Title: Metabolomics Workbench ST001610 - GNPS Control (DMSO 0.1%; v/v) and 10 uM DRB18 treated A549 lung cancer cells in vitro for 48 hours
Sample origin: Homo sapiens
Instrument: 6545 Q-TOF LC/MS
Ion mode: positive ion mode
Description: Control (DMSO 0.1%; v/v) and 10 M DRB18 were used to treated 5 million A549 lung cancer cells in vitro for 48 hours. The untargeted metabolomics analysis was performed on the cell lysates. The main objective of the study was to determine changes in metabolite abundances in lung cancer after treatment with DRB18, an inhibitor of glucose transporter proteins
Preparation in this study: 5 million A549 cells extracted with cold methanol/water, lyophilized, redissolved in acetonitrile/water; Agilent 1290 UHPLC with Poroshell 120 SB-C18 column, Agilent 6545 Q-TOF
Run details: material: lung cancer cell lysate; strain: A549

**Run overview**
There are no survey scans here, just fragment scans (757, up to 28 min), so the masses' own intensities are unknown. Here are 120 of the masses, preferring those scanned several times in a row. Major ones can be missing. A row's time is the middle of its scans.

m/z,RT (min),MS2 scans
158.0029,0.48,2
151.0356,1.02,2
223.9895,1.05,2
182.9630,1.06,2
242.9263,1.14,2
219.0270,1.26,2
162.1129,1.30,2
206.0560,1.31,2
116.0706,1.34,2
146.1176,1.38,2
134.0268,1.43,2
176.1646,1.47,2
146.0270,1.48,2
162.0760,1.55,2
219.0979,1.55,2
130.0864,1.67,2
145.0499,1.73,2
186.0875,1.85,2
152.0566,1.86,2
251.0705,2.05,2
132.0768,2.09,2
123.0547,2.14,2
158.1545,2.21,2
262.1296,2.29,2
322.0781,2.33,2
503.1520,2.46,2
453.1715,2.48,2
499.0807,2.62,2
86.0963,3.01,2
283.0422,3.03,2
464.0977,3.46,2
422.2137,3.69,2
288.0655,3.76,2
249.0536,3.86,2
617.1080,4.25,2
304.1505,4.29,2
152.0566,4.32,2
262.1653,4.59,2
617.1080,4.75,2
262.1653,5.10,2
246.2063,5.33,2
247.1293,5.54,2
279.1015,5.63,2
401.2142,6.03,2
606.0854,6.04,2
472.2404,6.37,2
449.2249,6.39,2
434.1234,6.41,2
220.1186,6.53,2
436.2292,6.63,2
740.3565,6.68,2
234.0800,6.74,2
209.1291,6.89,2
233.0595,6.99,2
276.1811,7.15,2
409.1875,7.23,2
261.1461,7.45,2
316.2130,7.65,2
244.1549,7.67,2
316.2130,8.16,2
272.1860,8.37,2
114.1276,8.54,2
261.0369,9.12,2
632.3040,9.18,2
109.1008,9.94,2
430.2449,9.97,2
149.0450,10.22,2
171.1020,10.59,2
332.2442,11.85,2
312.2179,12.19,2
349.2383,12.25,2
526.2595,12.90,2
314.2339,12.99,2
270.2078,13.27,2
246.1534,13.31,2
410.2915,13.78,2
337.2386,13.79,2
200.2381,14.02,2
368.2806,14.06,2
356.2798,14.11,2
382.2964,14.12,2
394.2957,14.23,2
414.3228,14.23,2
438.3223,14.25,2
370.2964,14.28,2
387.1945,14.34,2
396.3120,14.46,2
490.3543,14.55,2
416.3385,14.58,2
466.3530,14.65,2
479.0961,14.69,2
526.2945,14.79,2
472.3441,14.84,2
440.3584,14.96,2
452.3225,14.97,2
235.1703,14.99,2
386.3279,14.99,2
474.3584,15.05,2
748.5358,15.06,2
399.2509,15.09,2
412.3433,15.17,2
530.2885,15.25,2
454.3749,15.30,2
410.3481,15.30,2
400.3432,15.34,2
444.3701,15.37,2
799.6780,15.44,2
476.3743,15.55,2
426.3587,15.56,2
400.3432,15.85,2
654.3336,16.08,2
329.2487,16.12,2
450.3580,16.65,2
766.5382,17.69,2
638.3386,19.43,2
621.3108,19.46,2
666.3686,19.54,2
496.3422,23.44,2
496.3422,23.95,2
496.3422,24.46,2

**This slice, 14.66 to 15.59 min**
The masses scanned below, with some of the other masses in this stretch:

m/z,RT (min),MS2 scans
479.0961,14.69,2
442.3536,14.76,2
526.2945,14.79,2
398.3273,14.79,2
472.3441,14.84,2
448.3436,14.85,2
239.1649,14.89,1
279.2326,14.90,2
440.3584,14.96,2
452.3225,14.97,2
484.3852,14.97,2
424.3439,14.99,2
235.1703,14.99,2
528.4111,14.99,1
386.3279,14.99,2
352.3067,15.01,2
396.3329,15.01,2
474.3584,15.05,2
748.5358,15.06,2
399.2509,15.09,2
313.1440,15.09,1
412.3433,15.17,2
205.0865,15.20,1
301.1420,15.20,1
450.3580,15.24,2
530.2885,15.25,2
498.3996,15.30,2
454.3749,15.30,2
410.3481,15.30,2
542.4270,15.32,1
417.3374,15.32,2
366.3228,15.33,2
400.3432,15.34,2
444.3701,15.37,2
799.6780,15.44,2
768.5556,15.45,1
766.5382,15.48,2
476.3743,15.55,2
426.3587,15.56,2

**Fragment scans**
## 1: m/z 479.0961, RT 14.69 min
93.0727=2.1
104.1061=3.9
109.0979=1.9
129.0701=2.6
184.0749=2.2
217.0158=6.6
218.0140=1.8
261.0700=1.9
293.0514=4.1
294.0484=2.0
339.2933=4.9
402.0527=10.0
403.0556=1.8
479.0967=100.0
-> Small ions: 129.0701 C10H9+, 104.1061 C5H14NO+. Commonly read as 104.1061 (choline), though other structures fit. Formula: undetermined. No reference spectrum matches.

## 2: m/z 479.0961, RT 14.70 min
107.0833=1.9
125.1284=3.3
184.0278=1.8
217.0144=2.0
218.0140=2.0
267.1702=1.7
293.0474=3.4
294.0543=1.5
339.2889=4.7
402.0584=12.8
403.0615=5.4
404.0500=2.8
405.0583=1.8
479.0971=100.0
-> Ion formula probably C23H20NaO10+.
Peak formulas, by exact mass:
  m/z 479.0971 precursor
  m/z 402.0584 C19H14O10+•

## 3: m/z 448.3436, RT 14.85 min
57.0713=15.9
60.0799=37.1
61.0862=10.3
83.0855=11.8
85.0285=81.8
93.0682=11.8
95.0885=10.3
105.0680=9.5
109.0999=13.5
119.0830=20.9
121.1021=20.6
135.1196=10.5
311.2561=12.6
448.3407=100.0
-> Ion formula C27H46NO4+; adduct and structure open.

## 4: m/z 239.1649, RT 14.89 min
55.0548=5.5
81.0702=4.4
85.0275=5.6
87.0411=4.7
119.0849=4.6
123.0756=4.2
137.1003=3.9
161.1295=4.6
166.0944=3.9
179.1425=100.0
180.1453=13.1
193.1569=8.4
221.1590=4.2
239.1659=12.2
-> C14H23O3+; most likely C14H22O3 as [M+H]+. No structure assigned.
Peak formulas, by exact mass:
  m/z 239.1659 precursor
  m/z 179.1425 C12H19O+ loss of C2H4O2
  m/z 119.0849 C9H11+ loss of C5H12O3
  m/z 85.0275 C4H5O2+ loss of C10H18O
  m/z 81.0702 C6H9+ loss of C8H14O3
  m/z 55.0548 C4H7+ loss of C10H16O3
Possible structures for C14H22O3 [M+H]+ (probability):
  (4,4,6,7-tetramethyl-2-oxo-7-bicyclo[4.2.0]octanyl) acetate, CC(=O)OC1(C)CC2C(=O)CC(C)(C)CC21C 15%
  (4-acetyl-1,7,7-trimethyl-2-bicyclo[2.2.1]heptanyl) acetate, CC(=O)OC1CC2(C(C)=O)CCC1(C)C2(C)C 6%
  3,4-Dimethyl-5-pentyl-2-furanpropanoic acid, CCCCCc1oc(CCC(=O)O)c(C)c1C 4%
  none of these 75%

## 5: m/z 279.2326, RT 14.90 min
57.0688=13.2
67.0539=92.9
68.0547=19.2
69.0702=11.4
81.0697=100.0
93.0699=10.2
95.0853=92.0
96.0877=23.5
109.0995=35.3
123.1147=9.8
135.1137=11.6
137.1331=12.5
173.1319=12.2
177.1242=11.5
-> Ion formula C18H31O2+; adduct and structure open. Class: Fatty Acyls. A better scan would help confirm this.
Peak formulas, by exact mass:
  m/z 137.1331 C10H17+ loss of C8H14O2
  m/z 95.0853 C7H11+ loss of C11H20O2
  m/z 93.0699 C7H9+ loss of C11H22O2
  m/z 81.0697 C6H9+ loss of C12H22O2
  m/z 69.0702 C5H9+
  m/z 67.0539 C5H7+

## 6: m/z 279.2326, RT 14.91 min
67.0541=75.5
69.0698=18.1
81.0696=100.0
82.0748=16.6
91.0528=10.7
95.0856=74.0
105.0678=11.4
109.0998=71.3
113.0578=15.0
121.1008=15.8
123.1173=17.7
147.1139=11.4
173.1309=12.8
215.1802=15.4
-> Ion formula C18H31O2+; adduct and structure open. A better scan would help confirm this.
Peak formulas, by exact mass:
  m/z 215.1802 C16H23+
  m/z 123.1173 C9H15+ loss of C9H16O2
  m/z 121.1008 C9H13+ loss of C9H18O2
  m/z 95.0856 C7H11+ loss of C11H20O2
  m/z 81.0696 C6H9+ loss of C12H22O2
  m/z 69.0698 C5H9+
  m/z 67.0541 C5H7+

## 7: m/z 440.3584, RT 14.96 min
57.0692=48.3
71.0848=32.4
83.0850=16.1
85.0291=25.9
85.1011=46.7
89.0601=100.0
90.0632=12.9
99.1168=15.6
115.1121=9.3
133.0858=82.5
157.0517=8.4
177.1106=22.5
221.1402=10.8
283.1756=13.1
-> [M+NH4]+ of C22H46O7; a weak lead is CCCCCCCCCCOCCOCCOCCOCCOCCOCCO or something close to it. Class: Organooxygen compounds.
Peak formulas, by exact mass:
  m/z 283.1756 C12H27O7+ loss of C10H23N
  m/z 133.0858 C6H13O3+
  m/z 115.1121 C7H15O+
  m/z 99.1168 C7H15+
  m/z 89.0601 C4H9O2+
  m/z 85.1011 C6H13+
  m/z 85.0291 C4H5O2+
  m/z 83.0850 C6H11+
  m/z 71.0848 C5H11+
  m/z 57.0692 C4H9+

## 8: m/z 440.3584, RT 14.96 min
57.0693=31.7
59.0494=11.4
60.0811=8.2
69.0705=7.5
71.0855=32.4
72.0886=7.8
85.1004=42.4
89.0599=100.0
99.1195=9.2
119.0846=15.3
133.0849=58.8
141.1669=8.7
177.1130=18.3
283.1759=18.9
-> [M+NH4]+ of C22H46O7; a weak lead is CCCCCCCCCCOCCOCCOCCOCCOCCOCCO or something close to it.
Peak formulas, by exact mass:
  m/z 283.1759 C12H27O7+ loss of C10H23N
  m/z 133.0849 C6H13O3+
  m/z 119.0846 C9H11+
  m/z 89.0599 C4H9O2+
  m/z 85.1004 C6H13+
  m/z 71.0855 C5H11+
  m/z 69.0705 C5H9+
  m/z 59.0494 C3H7O+
  m/z 57.0693 C4H9+

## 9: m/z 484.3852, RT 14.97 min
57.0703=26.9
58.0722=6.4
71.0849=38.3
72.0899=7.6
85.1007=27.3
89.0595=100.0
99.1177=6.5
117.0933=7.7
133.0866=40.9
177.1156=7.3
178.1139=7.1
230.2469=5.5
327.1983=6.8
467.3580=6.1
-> [M+NH4]+ of C24H50O8; a weak lead is CCCCCCCCCCOCCOCCOCCOCCOCCOCCOCCO or something close to it. Class: Organooxygen compounds.
Peak formulas, by exact mass:
  m/z 467.3580 C24H51O8+ loss of NH3
  m/z 230.2469 C14H32NO+
  m/z 133.0866 C6H13O3+
  m/z 99.1177 C7H15+
  m/z 89.0595 C4H9O2+
  m/z 85.1007 C6H13+
  m/z 71.0849 C5H11+
  m/z 57.0703 C4H9+

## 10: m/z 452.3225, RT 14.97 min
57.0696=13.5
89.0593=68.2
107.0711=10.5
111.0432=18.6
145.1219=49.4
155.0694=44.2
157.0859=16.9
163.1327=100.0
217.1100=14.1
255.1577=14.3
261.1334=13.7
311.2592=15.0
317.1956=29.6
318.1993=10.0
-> [M+NH4]+ of C22H42O8; best candidate, uncertain: Bis[2-(2-butoxyethoxy)ethyl] hexandioate, CCCCOCCOCCOC(=O)CCCCC(=O)OCCOCCOCCCC.
Peak formulas, by exact mass:
  m/z 311.2592 C19H35O3+
  m/z 217.1100 C13H15NO2+•
  m/z 163.1327 C8H19O3+
  m/z 157.0859 C8H13O3+
  m/z 155.0694 C8H11O3+
  m/z 145.1219 C8H17O2+
  m/z 111.0432 C6H7O2+
  m/z 107.0711 C4H11O3+
  m/z 89.0593 C4H9O2+
  m/z 57.0696 C4H9+
Possible structures for C22H42O8 [M+NH4]+ (probability):
  Bis[2-(2-butoxyethoxy)ethyl] hexandioate, CCCCOCCOCCOC(=O)CCCCC(=O)OCCOCCOCCCC 69%
  bis[2-(2-butoxyethoxy)ethyl] 2-propylpropanedioate, CCCCOCCOCCOC(=O)C(CCC)C(=O)OCCOCCOCCCC 3%
  none of these 28%

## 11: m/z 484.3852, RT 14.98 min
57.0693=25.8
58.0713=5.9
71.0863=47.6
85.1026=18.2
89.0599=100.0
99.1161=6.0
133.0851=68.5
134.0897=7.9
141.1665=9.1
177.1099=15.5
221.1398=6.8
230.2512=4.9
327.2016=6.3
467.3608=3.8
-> [M+NH4]+ of C24H50O8; a weak lead is CCCCCCCCCCOCCOCCOCCOCCOCCOCCOCCO or something close to it. Class: Organooxygen compounds.
Peak formulas, by exact mass:
  m/z 327.2016 C14H31O8+ loss of C10H23N
  m/z 133.0851 C6H13O3+
  m/z 99.1161 C7H15+
  m/z 89.0599 C4H9O2+
  m/z 71.0863 C5H11+
  m/z 57.0693 C4H9+

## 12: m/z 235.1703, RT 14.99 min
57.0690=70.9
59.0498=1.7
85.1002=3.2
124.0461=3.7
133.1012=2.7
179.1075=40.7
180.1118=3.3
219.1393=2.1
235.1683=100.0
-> Likely 3,5-Ditert-butyl-4-hydroxybenzaldehyde, CC(C)(C)c1cc(C=O)cc(C(C)(C)C)c1O (C15H22O2, [M+H]+).
Peak formulas, by exact mass:
  m/z 235.1683 precursor
  m/z 85.1002 C6H13+ loss of C9H10O2
  m/z 57.0690 C4H9+ (piece *C(C)(C)C)
Possible structures for C15H22O2 [M+H]+ (probability):
  3,5-Ditert-butyl-4-hydroxybenzaldehyde, CC(C)(C)c1cc(C=O)cc(C(C)(C)C)c1O 87%
  3,5-Di-tert-butylsalicylaldehyde, CC(C)(C)c1cc(C=O)c(O)c(C(C)(C)C)c1 6%
  none of these 7%

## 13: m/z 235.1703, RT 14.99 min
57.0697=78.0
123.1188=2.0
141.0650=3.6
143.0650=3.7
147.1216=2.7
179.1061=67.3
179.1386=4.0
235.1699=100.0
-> [M+H]+ of C15H22O2; best candidate, uncertain: 3,5-Ditert-butyl-4-hydroxybenzaldehyde, CC(C)(C)c1cc(C=O)cc(C(C)(C)C)c1O.
Peak formulas, by exact mass:
  m/z 235.1699 precursor
  m/z 179.1061 C11H15O2+ loss of C4H8
  m/z 57.0697 C4H9+ loss of C11H14O2
Possible structures for C15H22O2 [M+H]+ (probability):
  3,5-Ditert-butyl-4-hydroxybenzaldehyde, CC(C)(C)c1cc(C=O)cc(C(C)(C)C)c1O 55%
  3,5-Di-tert-butylsalicylaldehyde, CC(C)(C)c1cc(C=O)c(O)c(C(C)(C)C)c1 13%
  none of these 32%

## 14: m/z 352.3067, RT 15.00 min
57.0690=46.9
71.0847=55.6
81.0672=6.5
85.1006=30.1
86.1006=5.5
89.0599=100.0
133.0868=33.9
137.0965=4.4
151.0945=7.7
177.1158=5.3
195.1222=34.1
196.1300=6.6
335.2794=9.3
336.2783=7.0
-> [M+NH4]+ of C18H38O5; a weak lead is 2-[2-[2-(2-decoxyethoxy)ethoxy]ethoxy]ethanol, CCCCCCCCCCOCCOCCOCCOCCO or something close to it. Class: Organooxygen compounds.
Peak formulas, by exact mass:
  m/z 335.2794 C18H39O5+ loss of NH3
  m/z 195.1222 C8H19O5+ loss of C10H23N
  m/z 137.0965 C9H13O+
  m/z 85.1006 C6H13+
  m/z 71.0847 C5H11+
  m/z 57.0690 C4H9+

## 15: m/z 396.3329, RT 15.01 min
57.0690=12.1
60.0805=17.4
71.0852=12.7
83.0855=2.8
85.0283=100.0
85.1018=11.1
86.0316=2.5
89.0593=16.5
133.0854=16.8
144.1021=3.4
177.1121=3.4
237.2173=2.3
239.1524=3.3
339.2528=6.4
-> Small ions: 89.0593 C4H9O2+, 85.1018 C6H13+, 85.0283 C4H5O2+, 71.0852 C5H11+, 60.0805 C3H10N+, 57.0690 C4H9+. Commonly read as 89.0593 (polyethylene glycol unit), 85.0283 (the acylcarnitine marker), though other structures fit. Formula: undetermined. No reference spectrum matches.

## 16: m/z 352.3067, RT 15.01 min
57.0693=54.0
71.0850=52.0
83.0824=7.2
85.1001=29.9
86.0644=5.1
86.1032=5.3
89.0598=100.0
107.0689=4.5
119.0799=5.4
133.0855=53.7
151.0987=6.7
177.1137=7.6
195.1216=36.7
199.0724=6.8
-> [M+NH4]+ of C18H38O5; a weak lead is 2-[2-[2-(2-decoxyethoxy)ethoxy]ethoxy]ethanol, CCCCCCCCCCOCCOCCOCCOCCO or something close to it. Class: Organooxygen compounds.
Peak formulas, by exact mass:
  m/z 195.1216 C8H19O5+ loss of C10H23N
  m/z 85.1001 C6H13+
  m/z 71.0850 C5H11+
  m/z 57.0693 C4H9+

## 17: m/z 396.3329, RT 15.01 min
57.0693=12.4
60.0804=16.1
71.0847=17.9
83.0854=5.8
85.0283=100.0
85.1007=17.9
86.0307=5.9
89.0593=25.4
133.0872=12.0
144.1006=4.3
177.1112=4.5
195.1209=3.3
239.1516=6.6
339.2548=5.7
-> Small ions: 89.0593 C4H9O2+, 85.1007 C6H13+, 85.0283 C4H5O2+, 83.0854 C6H11+, 71.0847 C5H11+, 60.0804 C3H10N+, 57.0693 C4H9+. Commonly read as 89.0593 (polyethylene glycol unit), 85.0283 (the acylcarnitine marker), though other structures fit. Formula: undetermined. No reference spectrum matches.

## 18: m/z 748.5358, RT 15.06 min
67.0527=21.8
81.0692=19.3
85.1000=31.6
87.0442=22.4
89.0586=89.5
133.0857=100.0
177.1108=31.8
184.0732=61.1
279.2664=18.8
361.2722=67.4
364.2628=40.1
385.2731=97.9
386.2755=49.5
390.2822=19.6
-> Small ions: 89.0586 C4H9O2+, 87.0442 C4H7O2+, 81.0692 C6H9+. Commonly read as 89.0586 (polyethylene glycol unit), though other structures fit. Formula: undetermined. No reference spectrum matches.

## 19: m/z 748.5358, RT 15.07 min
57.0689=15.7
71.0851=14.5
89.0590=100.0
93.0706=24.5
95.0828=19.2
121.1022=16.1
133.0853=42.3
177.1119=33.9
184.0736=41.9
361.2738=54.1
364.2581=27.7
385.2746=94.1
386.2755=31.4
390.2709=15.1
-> Small ions: 93.0706 C7H9+, 89.0590 C4H9O2+, 71.0851 C5H11+, 57.0689 C4H9+. Commonly read as 89.0590 (polyethylene glycol unit), though other structures fit. Formula: undetermined. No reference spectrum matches.

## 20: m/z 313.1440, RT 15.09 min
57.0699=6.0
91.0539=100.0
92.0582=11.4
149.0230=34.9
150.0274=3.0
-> Likely Benzyl butyl phthalate, CCCCOC(=O)c1ccccc1C(=O)OCc1ccccc1 or a close isomer (C19H20O4, [M+H]+).
Peak formulas, by exact mass:
  m/z 149.0230 C8H5O3+ loss of C11H16O
  m/z 91.0539 C7H7+
  m/z 57.0699 C4H9+

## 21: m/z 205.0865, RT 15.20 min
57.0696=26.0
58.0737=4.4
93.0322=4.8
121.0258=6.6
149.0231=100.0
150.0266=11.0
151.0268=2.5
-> Likely Monobutyl phthalate, CCCCOC(=O)c1ccccc1C(=O)O (C12H14O4, [M+H-H2O]+). Class: Benzene and substituted derivatives.
Peak formulas, by exact mass:
  m/z 149.0231 C8H5O3+ (piece *C(=O)c1ccccc1C(=O)O)
  m/z 57.0696 C4H9+ (piece *CCCC)
Possible structures for C12H14O4 [M+H-H2O]+ (probability):
  Monobutyl phthalate, CCCCOC(=O)c1ccccc1C(=O)O 81%
  none of these 19%

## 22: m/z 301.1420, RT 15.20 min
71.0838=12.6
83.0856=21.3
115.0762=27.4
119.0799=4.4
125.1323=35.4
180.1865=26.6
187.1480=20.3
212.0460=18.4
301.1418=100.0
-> C16H22NaO4+; most likely C16H22O4 as [M+Na]+. No structure assigned.
Peak formulas, by exact mass:
  m/z 301.1418 precursor
  m/z 187.1480 C14H19+ loss of C2H3NaO4
  m/z 125.1323 C9H17+ loss of C7H5NaO4
  m/z 115.0762 C6H11O2+ loss of C10H11NaO2
  m/z 83.0856 C6H11+
Possible structures for C16H22O4 [M+Na]+ (probability):
  MEHP, CCCCC(CC)COC(=O)c1ccccc1C(=O)O 29%
  none of these 71%

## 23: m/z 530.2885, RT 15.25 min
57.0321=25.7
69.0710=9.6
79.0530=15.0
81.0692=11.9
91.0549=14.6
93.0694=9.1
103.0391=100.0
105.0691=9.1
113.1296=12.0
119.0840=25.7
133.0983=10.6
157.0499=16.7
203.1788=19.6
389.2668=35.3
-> Ion formula probably C26H45NO8P+.
Peak formulas, by exact mass:
  m/z 389.2668 C24H37O4+ loss of C2H8NO4P
  m/z 203.1788 C15H23+
  m/z 157.0499 C7H9O4+
  m/z 105.0691 C8H9+
  m/z 103.0391 C4H7O3+
  m/z 93.0694 C7H9+
  m/z 91.0549 C7H7+
  m/z 81.0692 C6H9+

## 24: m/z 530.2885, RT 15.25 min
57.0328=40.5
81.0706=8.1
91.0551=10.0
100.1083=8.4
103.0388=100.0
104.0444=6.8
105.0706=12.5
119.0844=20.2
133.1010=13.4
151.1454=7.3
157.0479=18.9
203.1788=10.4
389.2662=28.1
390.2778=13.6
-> Ion formula probably C26H45NO8P+.
Peak formulas, by exact mass:
  m/z 390.2778 C20H41NO4P+ loss of C6H4O4
  m/z 389.2662 C24H37O4+ loss of C2H8NO4P
  m/z 203.1788 C15H23+
  m/z 133.1010 C10H13+
  m/z 119.0844 C9H11+
  m/z 105.0706 C8H9+
  m/z 103.0388 C4H7O3+
  m/z 91.0551 C7H7+
  m/z 81.0706 C6H9+
  m/z 57.0328 C3H5O+

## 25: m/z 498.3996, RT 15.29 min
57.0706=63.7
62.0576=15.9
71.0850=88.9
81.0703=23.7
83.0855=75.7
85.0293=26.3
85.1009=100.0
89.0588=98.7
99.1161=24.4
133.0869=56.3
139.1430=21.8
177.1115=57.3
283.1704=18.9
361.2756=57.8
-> Ion formula probably C25H56NO8+.
Peak formulas, by exact mass:
  m/z 177.1115 C8H17O4+
  m/z 99.1161 C7H15+
  m/z 89.0588 C4H9O2+
  m/z 85.1009 C6H13+
  m/z 83.0855 C6H11+
  m/z 81.0703 C6H9+
  m/z 71.0850 C5H11+
  m/z 57.0706 C4H9+
Possible structures for C25H52O8 [M+NH4]+ (probability):
  CCCCCCCCCCCOCCOCCOCCOCCOCCOCCOCCO 30%
  CCCCCCCCCCOCC(C)OCCOCCOCCOCCOCCOCCO 15%
  none of these 55%

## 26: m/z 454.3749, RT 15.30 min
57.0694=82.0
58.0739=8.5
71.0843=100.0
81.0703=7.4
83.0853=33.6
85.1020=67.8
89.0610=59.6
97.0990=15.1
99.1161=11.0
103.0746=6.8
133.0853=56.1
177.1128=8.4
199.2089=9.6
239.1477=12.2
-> C23H52NO7+; most likely C23H48O7 as [M+NH4]+. No structure assigned.
Peak formulas, by exact mass:
  m/z 239.1477 C10H23O6+
  m/z 177.1128 C8H17O4+
  m/z 133.0853 C6H13O3+
  m/z 103.0746 C5H11O2+
  m/z 99.1161 C7H15+
  m/z 85.1020 C6H13+
  m/z 83.0853 C6H11+
  m/z 81.0703 C6H9+
  m/z 57.0694 C4H9+
Possible structures for C23H48O7 [M+NH4]+ (probability):
  CCCCCCCCCCOCC(C)OCCOCCOCCOCCOCCO (in silico) 17%
  none of these 83%

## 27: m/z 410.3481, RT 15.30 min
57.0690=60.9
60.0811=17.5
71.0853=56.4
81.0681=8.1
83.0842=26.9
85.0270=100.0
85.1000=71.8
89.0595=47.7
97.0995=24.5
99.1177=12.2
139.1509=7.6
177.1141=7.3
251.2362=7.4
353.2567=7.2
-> Small ions: 89.0595 C4H9O2+, 71.0853 C5H11+, 60.0811 C3H10N+, 57.0690 C4H9+. Commonly read as 89.0595 (polyethylene glycol unit), though other structures fit. Formula: undetermined. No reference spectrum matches.

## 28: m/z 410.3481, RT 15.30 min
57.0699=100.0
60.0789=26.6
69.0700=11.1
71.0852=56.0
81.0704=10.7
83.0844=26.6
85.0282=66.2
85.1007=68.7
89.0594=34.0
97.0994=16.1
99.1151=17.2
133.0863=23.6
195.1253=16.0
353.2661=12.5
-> Small ions: 133.0863 C6H13O3+, 89.0594 C4H9O2+, 85.1007 C6H13+, 85.0282 C4H5O2+, 83.0844 C6H11+, 81.0704 C6H9+, 71.0852 C5H11+, 69.0700 C5H9+, 57.0699 C4H9+. Commonly read as 133.0863 (polyethylene glycol unit), 89.0594 (polyethylene glycol unit), 85.0282 (the acylcarnitine marker), though other structures fit. Formula: undetermined. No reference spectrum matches.

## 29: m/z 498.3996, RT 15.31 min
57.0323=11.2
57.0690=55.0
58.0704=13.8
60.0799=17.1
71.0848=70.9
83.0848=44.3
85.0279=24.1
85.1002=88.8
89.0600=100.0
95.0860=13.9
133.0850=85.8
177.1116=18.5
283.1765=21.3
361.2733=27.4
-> [M+NH4]+ of C25H52O8; a weak lead is CCCCCCCCCCCOCCOCCOCCOCCOCCOCCOCCO or something close to it. Class: Organooxygen compounds.
Peak formulas, by exact mass:
  m/z 177.1116 C8H17O4+
  m/z 133.0850 C6H13O3+
  m/z 95.0860 C7H11+
  m/z 89.0600 C4H9O2+
  m/z 85.1002 C6H13+
  m/z 85.0279 C4H5O2+
  m/z 83.0848 C6H11+
  m/z 71.0848 C5H11+
  m/z 57.0690 C4H9+

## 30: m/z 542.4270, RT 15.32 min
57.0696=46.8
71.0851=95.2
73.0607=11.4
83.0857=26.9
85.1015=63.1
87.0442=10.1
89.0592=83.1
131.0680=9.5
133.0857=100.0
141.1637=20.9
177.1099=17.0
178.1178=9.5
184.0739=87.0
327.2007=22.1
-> Small ions: 141.1637 C10H21+, 89.0592 C4H9O2+, 87.0442 C4H7O2+, 85.1015 C6H13+, 83.0857 C6H11+, 71.0851 C5H11+, 57.0696 C4H9+. Commonly read as 89.0592 (polyethylene glycol unit), though other structures fit. Formula: undetermined. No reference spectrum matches.

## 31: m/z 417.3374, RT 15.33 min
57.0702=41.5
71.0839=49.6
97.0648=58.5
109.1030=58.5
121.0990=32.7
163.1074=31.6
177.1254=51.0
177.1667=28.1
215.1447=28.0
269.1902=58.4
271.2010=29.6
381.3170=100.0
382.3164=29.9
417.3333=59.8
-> Ion formula C27H45O3+; adduct and structure open. Some main peaks are unassigned, so the spectrum may be mixed.

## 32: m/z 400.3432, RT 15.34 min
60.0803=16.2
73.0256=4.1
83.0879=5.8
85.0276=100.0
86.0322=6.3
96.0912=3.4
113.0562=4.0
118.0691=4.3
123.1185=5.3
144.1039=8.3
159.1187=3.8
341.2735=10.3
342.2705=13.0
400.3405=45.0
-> Ion formula probably C23H46NO4+. The call may need more than this one scan.
Peak formulas, by exact mass:
  m/z 400.3405 precursor
  m/z 85.0276 C4H5O2+
  m/z 60.0803 C3H10N+

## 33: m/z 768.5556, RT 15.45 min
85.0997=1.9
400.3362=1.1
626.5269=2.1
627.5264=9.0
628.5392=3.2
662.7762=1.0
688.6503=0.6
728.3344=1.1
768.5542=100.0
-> C43H79NO8P+; most likely C43H78NO8P as [M+H]+. No structure assigned. Class: Glycerophospholipids.
Peak formulas, by exact mass:
  m/z 768.5542 precursor
  m/z 628.5392 C37H75NO4P+ loss of C6H4O4
  m/z 626.5269 C37H73NO4P+ loss of C6H6O4

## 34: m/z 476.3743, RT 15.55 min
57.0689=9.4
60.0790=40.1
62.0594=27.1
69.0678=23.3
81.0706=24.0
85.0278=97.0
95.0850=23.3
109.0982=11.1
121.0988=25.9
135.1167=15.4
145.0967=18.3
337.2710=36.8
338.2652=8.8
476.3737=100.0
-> Ion formula C29H50NO4+; adduct and structure open. Class: Fatty Acyls. A better scan would help confirm this.
Peak formulas, by exact mass:
  m/z 476.3737 precursor
  m/z 135.1167 C10H15+
  m/z 95.0850 C7H11+
  m/z 85.0278 C4H5O2+
  m/z 81.0706 C6H9+
  m/z 62.0594 C2H8NO+
  m/z 57.0689 C4H9+

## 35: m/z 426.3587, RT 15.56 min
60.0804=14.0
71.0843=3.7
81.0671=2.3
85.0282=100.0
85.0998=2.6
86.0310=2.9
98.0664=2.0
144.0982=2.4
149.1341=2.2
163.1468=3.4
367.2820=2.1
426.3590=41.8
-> Ion formula probably C25H48NO4+. The call may need more than this one scan.
Peak formulas, by exact mass:
  m/z 426.3590 precursor
  m/z 85.0282 C4H5O2+
  m/z 60.0804 C3H10N+

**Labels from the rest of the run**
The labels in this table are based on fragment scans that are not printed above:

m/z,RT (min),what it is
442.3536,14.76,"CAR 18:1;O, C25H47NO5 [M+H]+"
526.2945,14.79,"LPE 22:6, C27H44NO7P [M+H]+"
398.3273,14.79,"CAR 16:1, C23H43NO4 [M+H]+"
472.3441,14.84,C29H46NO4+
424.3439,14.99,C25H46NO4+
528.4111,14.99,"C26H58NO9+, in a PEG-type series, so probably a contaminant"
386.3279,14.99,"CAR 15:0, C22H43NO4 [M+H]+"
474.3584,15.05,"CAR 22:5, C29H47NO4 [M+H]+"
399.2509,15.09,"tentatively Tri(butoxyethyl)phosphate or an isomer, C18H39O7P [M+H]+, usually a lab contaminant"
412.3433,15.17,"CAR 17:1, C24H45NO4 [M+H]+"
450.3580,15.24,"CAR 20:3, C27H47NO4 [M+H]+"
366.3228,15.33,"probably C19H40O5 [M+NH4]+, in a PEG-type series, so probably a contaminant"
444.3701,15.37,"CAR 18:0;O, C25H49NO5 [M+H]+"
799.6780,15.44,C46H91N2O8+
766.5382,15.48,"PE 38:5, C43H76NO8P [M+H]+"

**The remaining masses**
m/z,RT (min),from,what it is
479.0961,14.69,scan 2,tentatively C23H20NaO10+
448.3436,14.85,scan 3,probably C27H46NO4+
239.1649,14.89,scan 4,probably C14H22O3 [M+H]+
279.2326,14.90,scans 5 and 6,probably C18H31O2+
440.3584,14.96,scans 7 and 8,"tentatively CCCCCCCCCCOCCOCCOCCOCCOCCOCCO or an isomer, C22H46O7 [M+NH4]+, usually a lab contaminant"
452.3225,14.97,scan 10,"tentatively Bis[2-(2-butoxyethoxy)ethyl] hexandioate, C22H42O8 [M+NH4]+, usually a lab contaminant"
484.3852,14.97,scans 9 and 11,"tentatively CCCCCCCCCCOCCOCCOCCOCCOCCOCCOCCO or an isomer, C24H50O8 [M+NH4]+, usually a lab contaminant"
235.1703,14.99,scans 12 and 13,"likely 3,5-Ditert-butyl-4-hydroxybenzaldehyde, C15H22O2 [M+H]+, usually a lab contaminant"
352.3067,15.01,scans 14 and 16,"tentatively 2-[2-[2-(2-decoxyethoxy)ethoxy]ethoxy]ethanol or an isomer, C18H38O5 [M+NH4]+, usually a lab contaminant"
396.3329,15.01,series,"probably an ethoxylated polymer, in a series with steps of C2H4O"
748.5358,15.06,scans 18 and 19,unlabelled
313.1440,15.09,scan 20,"likely Benzyl butyl phthalate or an isomer, C19H20O4 [M+H]+, usually a lab contaminant"
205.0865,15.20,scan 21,"likely Monobutyl phthalate, C12H14O4 [M+H-H2O]+, usually a lab contaminant"
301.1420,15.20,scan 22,probably C16H22O4 [M+Na]+
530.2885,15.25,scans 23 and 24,tentatively C26H45NO8P+
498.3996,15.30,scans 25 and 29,"tentatively CCCCCCCCCCCOCCOCCOCCOCCOCCOCCOCCO or an isomer, C25H52O8 [M+NH4]+, usually a lab contaminant"
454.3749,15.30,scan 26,"probably C23H48O7 [M+NH4]+, in a PEG-type series, so probably a contaminant"
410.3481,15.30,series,"probably an ethoxylated polymer, in a series with steps of C2H4O"
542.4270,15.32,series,"probably an ethoxylated polymer, in a series with steps of C2H4O"
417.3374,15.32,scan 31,probably C27H45O3+ (the spectrum may be mixed)
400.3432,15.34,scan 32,tentatively C23H46NO4+
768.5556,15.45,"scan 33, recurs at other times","probably C43H78NO8P [M+H]+ (perhaps background, or a peak's tail)"
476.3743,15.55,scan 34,probably C29H50NO4+
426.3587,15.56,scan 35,tentatively C25H48NO4+